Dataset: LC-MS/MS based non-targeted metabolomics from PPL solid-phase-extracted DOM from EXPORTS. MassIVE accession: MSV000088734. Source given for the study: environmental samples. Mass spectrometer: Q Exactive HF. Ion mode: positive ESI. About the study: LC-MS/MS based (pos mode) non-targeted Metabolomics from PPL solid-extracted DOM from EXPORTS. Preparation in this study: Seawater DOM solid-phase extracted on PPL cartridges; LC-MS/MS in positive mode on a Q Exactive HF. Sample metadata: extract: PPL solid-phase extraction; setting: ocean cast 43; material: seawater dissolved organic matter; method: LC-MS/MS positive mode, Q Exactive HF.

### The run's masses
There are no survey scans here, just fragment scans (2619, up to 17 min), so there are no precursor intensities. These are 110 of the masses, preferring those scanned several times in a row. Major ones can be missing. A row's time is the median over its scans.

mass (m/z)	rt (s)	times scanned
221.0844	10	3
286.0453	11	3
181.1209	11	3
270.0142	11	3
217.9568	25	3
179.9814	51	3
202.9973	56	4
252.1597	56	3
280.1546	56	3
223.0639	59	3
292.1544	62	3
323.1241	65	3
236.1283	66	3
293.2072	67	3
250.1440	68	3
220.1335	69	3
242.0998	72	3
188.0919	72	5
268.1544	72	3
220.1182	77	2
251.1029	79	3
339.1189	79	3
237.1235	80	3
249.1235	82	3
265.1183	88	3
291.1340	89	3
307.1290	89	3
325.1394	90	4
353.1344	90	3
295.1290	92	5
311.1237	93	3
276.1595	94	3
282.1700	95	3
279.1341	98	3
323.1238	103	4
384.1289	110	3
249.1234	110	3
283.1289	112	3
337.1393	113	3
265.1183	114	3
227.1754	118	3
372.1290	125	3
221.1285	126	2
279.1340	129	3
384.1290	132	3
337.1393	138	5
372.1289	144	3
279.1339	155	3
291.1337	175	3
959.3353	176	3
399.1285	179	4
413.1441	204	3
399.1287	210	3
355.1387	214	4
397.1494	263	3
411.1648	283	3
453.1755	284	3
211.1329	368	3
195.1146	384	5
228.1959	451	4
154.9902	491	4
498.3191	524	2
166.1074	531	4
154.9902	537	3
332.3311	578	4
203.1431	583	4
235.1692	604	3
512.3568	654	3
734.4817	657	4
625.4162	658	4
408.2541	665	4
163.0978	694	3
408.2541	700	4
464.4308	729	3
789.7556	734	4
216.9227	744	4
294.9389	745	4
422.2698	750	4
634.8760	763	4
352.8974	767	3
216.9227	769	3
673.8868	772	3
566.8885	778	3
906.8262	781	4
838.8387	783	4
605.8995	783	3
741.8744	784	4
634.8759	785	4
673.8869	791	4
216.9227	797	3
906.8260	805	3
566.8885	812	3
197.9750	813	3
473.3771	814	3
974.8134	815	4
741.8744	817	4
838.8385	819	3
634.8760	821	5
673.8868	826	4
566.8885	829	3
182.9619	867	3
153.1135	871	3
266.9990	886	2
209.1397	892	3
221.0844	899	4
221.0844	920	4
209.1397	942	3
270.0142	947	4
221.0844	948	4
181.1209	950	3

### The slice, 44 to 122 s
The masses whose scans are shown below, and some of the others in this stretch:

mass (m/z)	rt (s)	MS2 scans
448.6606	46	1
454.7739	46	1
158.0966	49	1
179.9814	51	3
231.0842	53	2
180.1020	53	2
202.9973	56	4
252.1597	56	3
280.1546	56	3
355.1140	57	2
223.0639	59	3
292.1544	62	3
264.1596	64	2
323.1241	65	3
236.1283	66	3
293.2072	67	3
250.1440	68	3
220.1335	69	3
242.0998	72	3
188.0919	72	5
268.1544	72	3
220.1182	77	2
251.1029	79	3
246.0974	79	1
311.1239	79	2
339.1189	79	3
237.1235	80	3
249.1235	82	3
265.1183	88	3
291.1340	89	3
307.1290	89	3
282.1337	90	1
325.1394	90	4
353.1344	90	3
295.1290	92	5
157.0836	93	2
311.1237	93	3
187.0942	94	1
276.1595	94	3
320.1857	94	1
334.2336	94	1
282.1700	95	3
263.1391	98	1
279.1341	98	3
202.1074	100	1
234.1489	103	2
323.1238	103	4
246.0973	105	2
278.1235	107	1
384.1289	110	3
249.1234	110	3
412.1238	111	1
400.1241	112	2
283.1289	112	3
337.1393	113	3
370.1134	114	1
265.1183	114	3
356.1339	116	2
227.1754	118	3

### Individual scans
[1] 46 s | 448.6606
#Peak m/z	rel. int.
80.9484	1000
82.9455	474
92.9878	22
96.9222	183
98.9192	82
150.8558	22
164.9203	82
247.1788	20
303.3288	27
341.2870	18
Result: Likely inorganic or metal-containing ion. Confidence 0.80.

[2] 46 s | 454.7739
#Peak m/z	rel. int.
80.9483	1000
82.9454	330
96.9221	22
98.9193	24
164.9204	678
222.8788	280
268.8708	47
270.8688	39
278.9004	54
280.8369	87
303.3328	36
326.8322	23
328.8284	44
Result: Likely inorganic or metal-containing ion. Confidence 0.80.

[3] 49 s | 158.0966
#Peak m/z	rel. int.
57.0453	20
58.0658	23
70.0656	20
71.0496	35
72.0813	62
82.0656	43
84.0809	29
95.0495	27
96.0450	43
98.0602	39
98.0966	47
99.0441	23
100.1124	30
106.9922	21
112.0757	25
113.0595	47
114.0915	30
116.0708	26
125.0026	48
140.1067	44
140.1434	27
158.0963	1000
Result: Ion formula probably C11H12N+.

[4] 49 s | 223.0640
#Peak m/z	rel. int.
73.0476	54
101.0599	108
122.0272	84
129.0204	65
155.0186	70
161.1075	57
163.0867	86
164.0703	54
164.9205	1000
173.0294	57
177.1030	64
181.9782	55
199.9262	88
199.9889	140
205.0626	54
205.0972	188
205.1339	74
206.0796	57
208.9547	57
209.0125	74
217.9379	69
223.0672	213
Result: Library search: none. No confident formula. Small ions: 163.0867 C9H11N2O+, 101.0599 C5H9O2+.

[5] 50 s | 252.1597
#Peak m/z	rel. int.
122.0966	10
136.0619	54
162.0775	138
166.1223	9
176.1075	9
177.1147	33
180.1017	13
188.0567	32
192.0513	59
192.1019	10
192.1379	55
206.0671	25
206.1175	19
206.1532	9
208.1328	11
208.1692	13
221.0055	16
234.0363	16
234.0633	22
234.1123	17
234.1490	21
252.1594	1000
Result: Ion formula probably C14H22NO3+. This scan alone may not settle the call.

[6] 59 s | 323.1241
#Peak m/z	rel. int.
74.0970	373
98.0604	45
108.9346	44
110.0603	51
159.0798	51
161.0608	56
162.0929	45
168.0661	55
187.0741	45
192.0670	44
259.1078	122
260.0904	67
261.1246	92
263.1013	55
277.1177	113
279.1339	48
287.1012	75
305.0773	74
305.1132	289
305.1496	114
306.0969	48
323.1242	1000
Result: Ion formula C15H19N2O6+; adduct and structure open. Confidence 0.96.
Assigned peaks:
323.1242 C15H19N2O6+ (precursor)
305.1132 C15H17N2O5+
279.1339 C14H19N2O4+
261.1246 C14H17N2O3+
259.1078 C14H15N2O3+
192.0670 C10H10NO3+
168.0661 C8H10NO3+
161.0608 C10H9O2+
110.0603 C6H8NO+
98.0604 C5H8NO+
74.0970 C4H12N+

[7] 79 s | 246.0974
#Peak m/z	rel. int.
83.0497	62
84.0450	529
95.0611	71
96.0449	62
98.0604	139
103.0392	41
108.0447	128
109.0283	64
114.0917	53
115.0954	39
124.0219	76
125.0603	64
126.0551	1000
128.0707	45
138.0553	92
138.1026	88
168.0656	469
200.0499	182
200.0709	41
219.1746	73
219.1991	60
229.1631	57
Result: Ion formula C10H16NO6+; adduct and structure open. Confidence 1.00. Class: Organooxygen compounds.
Assigned peaks:
168.0656 C8H10NO3+
138.0553 C7H8NO2+
128.0707 C6H10NO2+
126.0551 C6H8NO2+
125.0603 C7H9O2+
114.0917 C6H12NO+
109.0283 C6H5O2+
108.0447 C6H6NO+
103.0392 C4H7O3+
98.0604 C5H8NO+
96.0449 C5H6NO+
84.0450 C4H6NO+
83.0497 C5H7O+

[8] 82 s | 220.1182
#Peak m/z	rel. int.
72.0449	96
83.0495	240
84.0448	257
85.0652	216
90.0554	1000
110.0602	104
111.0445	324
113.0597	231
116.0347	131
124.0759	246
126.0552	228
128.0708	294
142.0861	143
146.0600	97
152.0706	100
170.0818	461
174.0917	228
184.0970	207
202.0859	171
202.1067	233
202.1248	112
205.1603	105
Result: Likely pantothenic acid, CC(C)(CO)C(O)C(=O)NCCC(=O)O (C9H17NO5, [M+H]+). Confidence 0.77.
Assigned peaks:
184.0970 C9H14NO3+
170.0818 C8H12NO3+
152.0706 C8H10NO2+
142.0861 C7H12NO2+
128.0708 C6H10NO2+
126.0552 C6H8NO2+
124.0759 C7H10NO+
116.0347 C4H6NO3+ (*C(=O)NCCC(=O)O)
113.0597 C6H9O2+
111.0445 C6H7O2+
110.0602 C6H8NO+
90.0554 C3H8NO2+
85.0652 C5H9O+
84.0448 C4H6NO+
83.0495 C5H7O+
72.0449 C3H6NO+
Structure candidates for C9H17NO5 [M+H]+, most likely first:
pantothenic acid, CC(C)(CO)C(O)C(=O)NCCC(=O)O: 0.77
not listed: 0.23

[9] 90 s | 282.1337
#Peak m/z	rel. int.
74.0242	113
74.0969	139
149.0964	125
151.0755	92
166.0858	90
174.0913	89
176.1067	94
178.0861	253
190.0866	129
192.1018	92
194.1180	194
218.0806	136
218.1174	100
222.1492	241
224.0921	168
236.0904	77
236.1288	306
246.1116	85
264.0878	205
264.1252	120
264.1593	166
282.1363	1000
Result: Ion C14H20NO5+, likely [M+H]+ of C14H19NO5; structure open. Confidence 0.92.
Assigned peaks:
282.1363 C14H20NO5+ (precursor)
236.1288 C13H18NO3+
224.0921 C11H14NO4+
218.1174 C13H16NO2+
194.1180 C11H16NO2+
192.1018 C11H14NO2+
190.0866 C11H12NO2+
178.0861 C10H12NO2+
176.1067 C11H14NO+
174.0913 C11H12NO+
166.0858 C9H12NO2+
151.0755 C9H11O2+
149.0964 C10H13O+
74.0969 C4H12N+
74.0242 C2H4NO2+
Structure candidates for C14H19NO5 [M+H]+, most likely first:
CC(=O)CC(C)NC(Cc1ccc(O)c(O)c1)C(=O)O: 0.45
Sanfetrinem, COC1CCCC2C1=C(C(=O)O)N1C(=O)C(C(C)O)C21: 0.06
not listed: 0.49

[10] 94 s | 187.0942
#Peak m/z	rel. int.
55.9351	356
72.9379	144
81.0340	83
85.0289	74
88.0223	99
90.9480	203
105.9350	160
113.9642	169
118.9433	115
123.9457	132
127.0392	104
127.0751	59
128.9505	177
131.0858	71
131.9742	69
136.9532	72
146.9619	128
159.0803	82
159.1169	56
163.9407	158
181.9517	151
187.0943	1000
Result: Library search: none. No confident formula. Small ions: 127.0392 C6H7O3+.

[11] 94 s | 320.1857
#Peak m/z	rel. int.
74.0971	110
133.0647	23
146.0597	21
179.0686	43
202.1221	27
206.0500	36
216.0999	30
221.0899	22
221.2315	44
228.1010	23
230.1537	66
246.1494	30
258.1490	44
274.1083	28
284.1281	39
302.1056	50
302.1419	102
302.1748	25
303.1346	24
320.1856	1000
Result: Ion formula probably C18H26NO4+.

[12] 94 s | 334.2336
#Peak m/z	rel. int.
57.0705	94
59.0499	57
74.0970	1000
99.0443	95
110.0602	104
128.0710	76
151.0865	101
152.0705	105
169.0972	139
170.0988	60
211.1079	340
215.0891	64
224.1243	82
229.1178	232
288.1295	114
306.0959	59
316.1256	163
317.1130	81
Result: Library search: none. Ranked ion formulas (unconfirmed): C15H32N3O5+, score 0.22. Small ions: 128.0710 C6H10NO2+, 110.0602 C6H8NO+, 99.0443 C5H7O2+, 74.0970 C4H12N+, 57.0705 C4H9+.

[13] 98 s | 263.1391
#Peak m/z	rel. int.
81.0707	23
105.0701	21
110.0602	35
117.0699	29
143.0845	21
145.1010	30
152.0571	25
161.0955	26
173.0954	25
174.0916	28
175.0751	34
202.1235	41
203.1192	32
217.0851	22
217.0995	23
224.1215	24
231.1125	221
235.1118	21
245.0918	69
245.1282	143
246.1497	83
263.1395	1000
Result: Ion formula C14H19N2O3+; adduct and structure open. Confidence 0.98.
Assigned peaks:
263.1395 C14H19N2O3+ (precursor)
245.1282 C14H17N2O2+
231.1125 C13H15N2O2+
203.1192 C12H15N2O+
202.1235 C13H16NO+
175.0751 C11H11O2+
174.0916 C11H12NO+
145.1010 C11H13+
117.0699 C9H9+
110.0602 C6H8NO+
105.0701 C8H9+
81.0707 C6H9+

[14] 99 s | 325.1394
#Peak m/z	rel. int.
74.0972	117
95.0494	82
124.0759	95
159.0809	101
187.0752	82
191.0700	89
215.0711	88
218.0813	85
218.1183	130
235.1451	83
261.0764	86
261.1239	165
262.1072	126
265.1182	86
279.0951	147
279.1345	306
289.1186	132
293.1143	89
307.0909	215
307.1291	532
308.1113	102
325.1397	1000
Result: Ion formula C15H21N2O6+; adduct and structure open. Confidence 0.97.
Assigned peaks:
325.1397 C15H21N2O6+ (precursor)
307.1291 C15H19N2O5+
293.1143 C14H17N2O5+
289.1186 C15H17N2O4+
279.1345 C14H19N2O4+
265.1182 C13H17N2O4+
262.1072 C14H16NO4+
261.1239 C14H17N2O3+
261.0764 C14H13O5+
235.1451 C13H19N2O2+
218.1183 C13H16NO2+
218.0813 C12H12NO3+
215.0711 C13H11O3+
191.0700 C11H11O3+
187.0752 C12H11O2+
159.0809 C11H11O+
124.0759 C7H10NO+
95.0494 C6H7O+
74.0972 C4H12N+

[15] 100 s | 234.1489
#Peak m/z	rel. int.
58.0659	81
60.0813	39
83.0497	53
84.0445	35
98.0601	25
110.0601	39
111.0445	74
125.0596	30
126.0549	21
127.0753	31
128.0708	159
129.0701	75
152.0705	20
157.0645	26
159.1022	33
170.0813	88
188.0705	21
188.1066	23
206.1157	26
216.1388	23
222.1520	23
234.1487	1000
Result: Ion formula C14H20NO2+; adduct and structure open. Confidence 0.93.
Assigned peaks:
234.1487 C14H20NO2+ (precursor)
216.1388 C14H18NO+
188.1066 C12H14NO+
157.0645 C11H9O+
152.0705 C8H10NO2+
129.0701 C10H9+
128.0708 C6H10NO2+
127.0753 C7H11O2+
126.0549 C6H8NO2+
125.0596 C7H9O2+
111.0445 C6H7O2+
110.0601 C6H8NO+
98.0601 C5H8NO+
84.0445 C4H6NO+
83.0497 C5H7O+
60.0813 C3H10N+
58.0659 C3H8N+

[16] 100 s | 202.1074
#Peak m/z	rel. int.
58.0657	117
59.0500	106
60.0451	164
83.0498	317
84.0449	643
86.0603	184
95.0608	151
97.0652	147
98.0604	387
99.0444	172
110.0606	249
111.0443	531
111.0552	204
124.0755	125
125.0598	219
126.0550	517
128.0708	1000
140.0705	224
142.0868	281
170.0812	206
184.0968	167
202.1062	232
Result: Ion formula C9H16NO4+; adduct and structure open. Confidence 1.00.
Assigned peaks:
202.1062 C9H16NO4+ (precursor)
184.0968 C9H14NO3+
170.0812 C8H12NO3+
142.0868 C7H12NO2+
140.0705 C7H10NO2+
128.0708 C6H10NO2+
126.0550 C6H8NO2+
125.0598 C7H9O2+
124.0755 C7H10NO+
111.0443 C6H7O2+
110.0606 C6H8NO+
99.0444 C5H7O2+
98.0604 C5H8NO+
97.0652 C6H9O+
86.0603 C4H8NO+
84.0449 C4H6NO+
83.0498 C5H7O+
60.0451 C2H6NO+
59.0500 C3H7O+
58.0657 C3H8N+

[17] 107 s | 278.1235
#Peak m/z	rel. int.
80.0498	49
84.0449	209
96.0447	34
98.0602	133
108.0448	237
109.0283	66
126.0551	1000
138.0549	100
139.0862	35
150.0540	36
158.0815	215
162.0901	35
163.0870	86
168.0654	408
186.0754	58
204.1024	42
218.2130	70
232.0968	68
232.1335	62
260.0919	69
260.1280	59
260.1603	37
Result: Ion C11H20NO7+, likely [M+H]+ of C11H19NO7; structure open. Confidence 0.97. Class: Organooxygen compounds.
Assigned peaks:
168.0654 C8H10NO3+
158.0815 C7H12NO3+
138.0549 C7H8NO2+
126.0551 C6H8NO2+
109.0283 C6H5O2+
108.0448 C6H6NO+
98.0602 C5H8NO+
84.0449 C4H6NO+
80.0498 C5H6N+
Structure candidates for C11H19NO7 [M+H]+, most likely first:
COC1OC(COC(C)=O)C(O)C(O)C1NC(C)=O (in silico): 0.13
not listed: 0.87

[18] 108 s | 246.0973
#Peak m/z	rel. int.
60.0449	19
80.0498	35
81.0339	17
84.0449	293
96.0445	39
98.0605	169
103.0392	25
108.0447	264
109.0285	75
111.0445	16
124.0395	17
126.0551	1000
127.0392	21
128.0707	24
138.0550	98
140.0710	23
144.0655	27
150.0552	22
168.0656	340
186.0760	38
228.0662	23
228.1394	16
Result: Ion formula C10H16NO6+; adduct and structure open. Confidence 1.00. Class: Organooxygen compounds.
Assigned peaks:
168.0656 C8H10NO3+
138.0550 C7H8NO2+
126.0551 C6H8NO2+
109.0285 C6H5O2+
108.0447 C6H6NO+
98.0605 C5H8NO+
84.0449 C4H6NO+

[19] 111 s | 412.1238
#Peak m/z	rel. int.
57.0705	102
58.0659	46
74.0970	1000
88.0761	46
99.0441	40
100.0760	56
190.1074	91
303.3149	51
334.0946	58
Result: Level 4: C18H22NO10+.
Assigned peaks:
190.1074 C8H16NO4+
99.0441 C5H7O2+
57.0705 C4H9+

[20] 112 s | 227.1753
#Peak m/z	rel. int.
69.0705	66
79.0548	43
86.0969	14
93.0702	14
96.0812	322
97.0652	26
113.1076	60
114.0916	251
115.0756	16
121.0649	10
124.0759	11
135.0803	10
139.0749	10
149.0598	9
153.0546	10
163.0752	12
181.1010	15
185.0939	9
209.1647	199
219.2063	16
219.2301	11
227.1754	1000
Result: Ion formula C12H23N2O2+; adduct and structure open. Confidence 0.99.
Assigned peaks:
227.1754 C12H23N2O2+ (precursor)
209.1647 C12H21N2O+
115.0756 C6H11O2+
114.0916 C6H12NO+
113.1076 C6H13N2+
97.0652 C6H9O+
96.0812 C6H10N+
93.0702 C7H9+
86.0969 C5H12N+
79.0548 C6H7+
69.0705 C5H9+

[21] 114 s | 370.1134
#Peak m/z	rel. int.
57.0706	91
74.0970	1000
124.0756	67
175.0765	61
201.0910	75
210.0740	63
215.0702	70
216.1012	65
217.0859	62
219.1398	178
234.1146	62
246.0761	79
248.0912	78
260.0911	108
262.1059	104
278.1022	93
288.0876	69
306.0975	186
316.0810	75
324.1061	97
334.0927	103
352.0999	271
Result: Ion C16H20NO9+, likely [M+H]+ of C16H19NO9; structure open. Confidence 0.84.
Assigned peaks:
334.0927 C16H16NO7+
306.0975 C15H16NO6+
288.0876 C15H14NO5+
278.1022 C14H16NO5+
246.0761 C13H12NO4+
217.0859 C13H13O3+
215.0702 C13H11O3+
201.0910 C13H13O2+
175.0765 C11H11O2+
124.0756 C7H10NO+
74.0970 C4H12N+
57.0706 C4H9+
Structure candidates for C16H19NO9 [M+H]+, most likely first:
CC1C(=O)CC2(O)C13CC(OC(=O)C3O)C(O)(C(=O)O)C21CNC(=O)C1 (in silico): 0.08
CC1CCC2(O)C13CC(OC(=O)C3O)C(NC=O)(C(=O)O)C21COC1=O (in silico): 0.03
not listed: 0.89

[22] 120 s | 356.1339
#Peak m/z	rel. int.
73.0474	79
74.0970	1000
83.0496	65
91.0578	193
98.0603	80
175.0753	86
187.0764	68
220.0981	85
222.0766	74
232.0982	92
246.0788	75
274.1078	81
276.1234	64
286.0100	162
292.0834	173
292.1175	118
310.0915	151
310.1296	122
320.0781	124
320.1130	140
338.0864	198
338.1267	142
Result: Ion formula C16H22NO8+; adduct and structure open. Confidence 0.93.
Assigned peaks:
320.1130 C16H18NO6+
310.1296 C15H20NO6+
292.0834 C14H14NO6+
276.1234 C15H18NO4+
274.1078 C15H16NO4+
232.0982 C13H14NO3+
222.0766 C11H12NO4+
220.0981 C12H14NO3+
187.0764 C12H11O2+
175.0753 C11H11O2+
98.0603 C5H8NO+
83.0496 C5H7O+
74.0970 C4H12N+

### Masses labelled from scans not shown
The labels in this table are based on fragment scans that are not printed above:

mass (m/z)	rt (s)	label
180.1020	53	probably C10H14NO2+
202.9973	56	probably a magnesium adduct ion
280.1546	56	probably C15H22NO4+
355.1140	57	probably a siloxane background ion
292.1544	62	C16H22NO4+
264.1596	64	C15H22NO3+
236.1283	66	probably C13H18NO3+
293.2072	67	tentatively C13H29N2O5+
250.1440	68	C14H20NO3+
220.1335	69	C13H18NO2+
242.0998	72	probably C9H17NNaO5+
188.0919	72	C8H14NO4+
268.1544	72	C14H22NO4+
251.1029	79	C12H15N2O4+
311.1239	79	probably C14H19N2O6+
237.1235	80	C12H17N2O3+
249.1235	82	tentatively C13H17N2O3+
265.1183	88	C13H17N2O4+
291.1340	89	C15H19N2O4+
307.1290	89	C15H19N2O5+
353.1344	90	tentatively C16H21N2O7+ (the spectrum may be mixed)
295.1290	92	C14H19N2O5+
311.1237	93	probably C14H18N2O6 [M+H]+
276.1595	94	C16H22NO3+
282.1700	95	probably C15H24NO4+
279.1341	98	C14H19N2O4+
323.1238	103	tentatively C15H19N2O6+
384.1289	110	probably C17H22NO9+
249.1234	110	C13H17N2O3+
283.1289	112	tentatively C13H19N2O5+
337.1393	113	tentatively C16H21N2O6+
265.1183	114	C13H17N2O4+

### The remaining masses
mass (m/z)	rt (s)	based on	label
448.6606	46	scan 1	probably an inorganic or metal-containing ion
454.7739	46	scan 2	probably an inorganic or metal-containing ion
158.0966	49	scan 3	tentatively C11H12N+
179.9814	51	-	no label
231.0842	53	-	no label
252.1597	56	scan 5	tentatively C14H22NO3+
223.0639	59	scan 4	no label
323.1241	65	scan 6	C15H19N2O6+
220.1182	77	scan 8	likely pantothenic acid, C9H17NO5 [M+H]+
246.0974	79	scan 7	C10H16NO6+
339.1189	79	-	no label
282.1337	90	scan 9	probably C14H19NO5 [M+H]+
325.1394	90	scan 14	C15H21N2O6+
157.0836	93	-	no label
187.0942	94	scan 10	no label
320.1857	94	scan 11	tentatively C18H26NO4+
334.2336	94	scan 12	no label
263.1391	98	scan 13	C14H19N2O3+
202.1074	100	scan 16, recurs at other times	C9H16NO4+ (perhaps background, or a peak's tail)
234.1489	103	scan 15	C14H20NO2+
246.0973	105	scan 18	C10H16NO6+
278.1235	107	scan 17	probably C11H19NO7 [M+H]+
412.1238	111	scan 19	C18H22NO10+
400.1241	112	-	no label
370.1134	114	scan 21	probably C16H19NO9 [M+H]+
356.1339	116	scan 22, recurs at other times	C16H22NO8+ (perhaps background, or a peak's tail)
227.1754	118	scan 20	C12H23N2O2+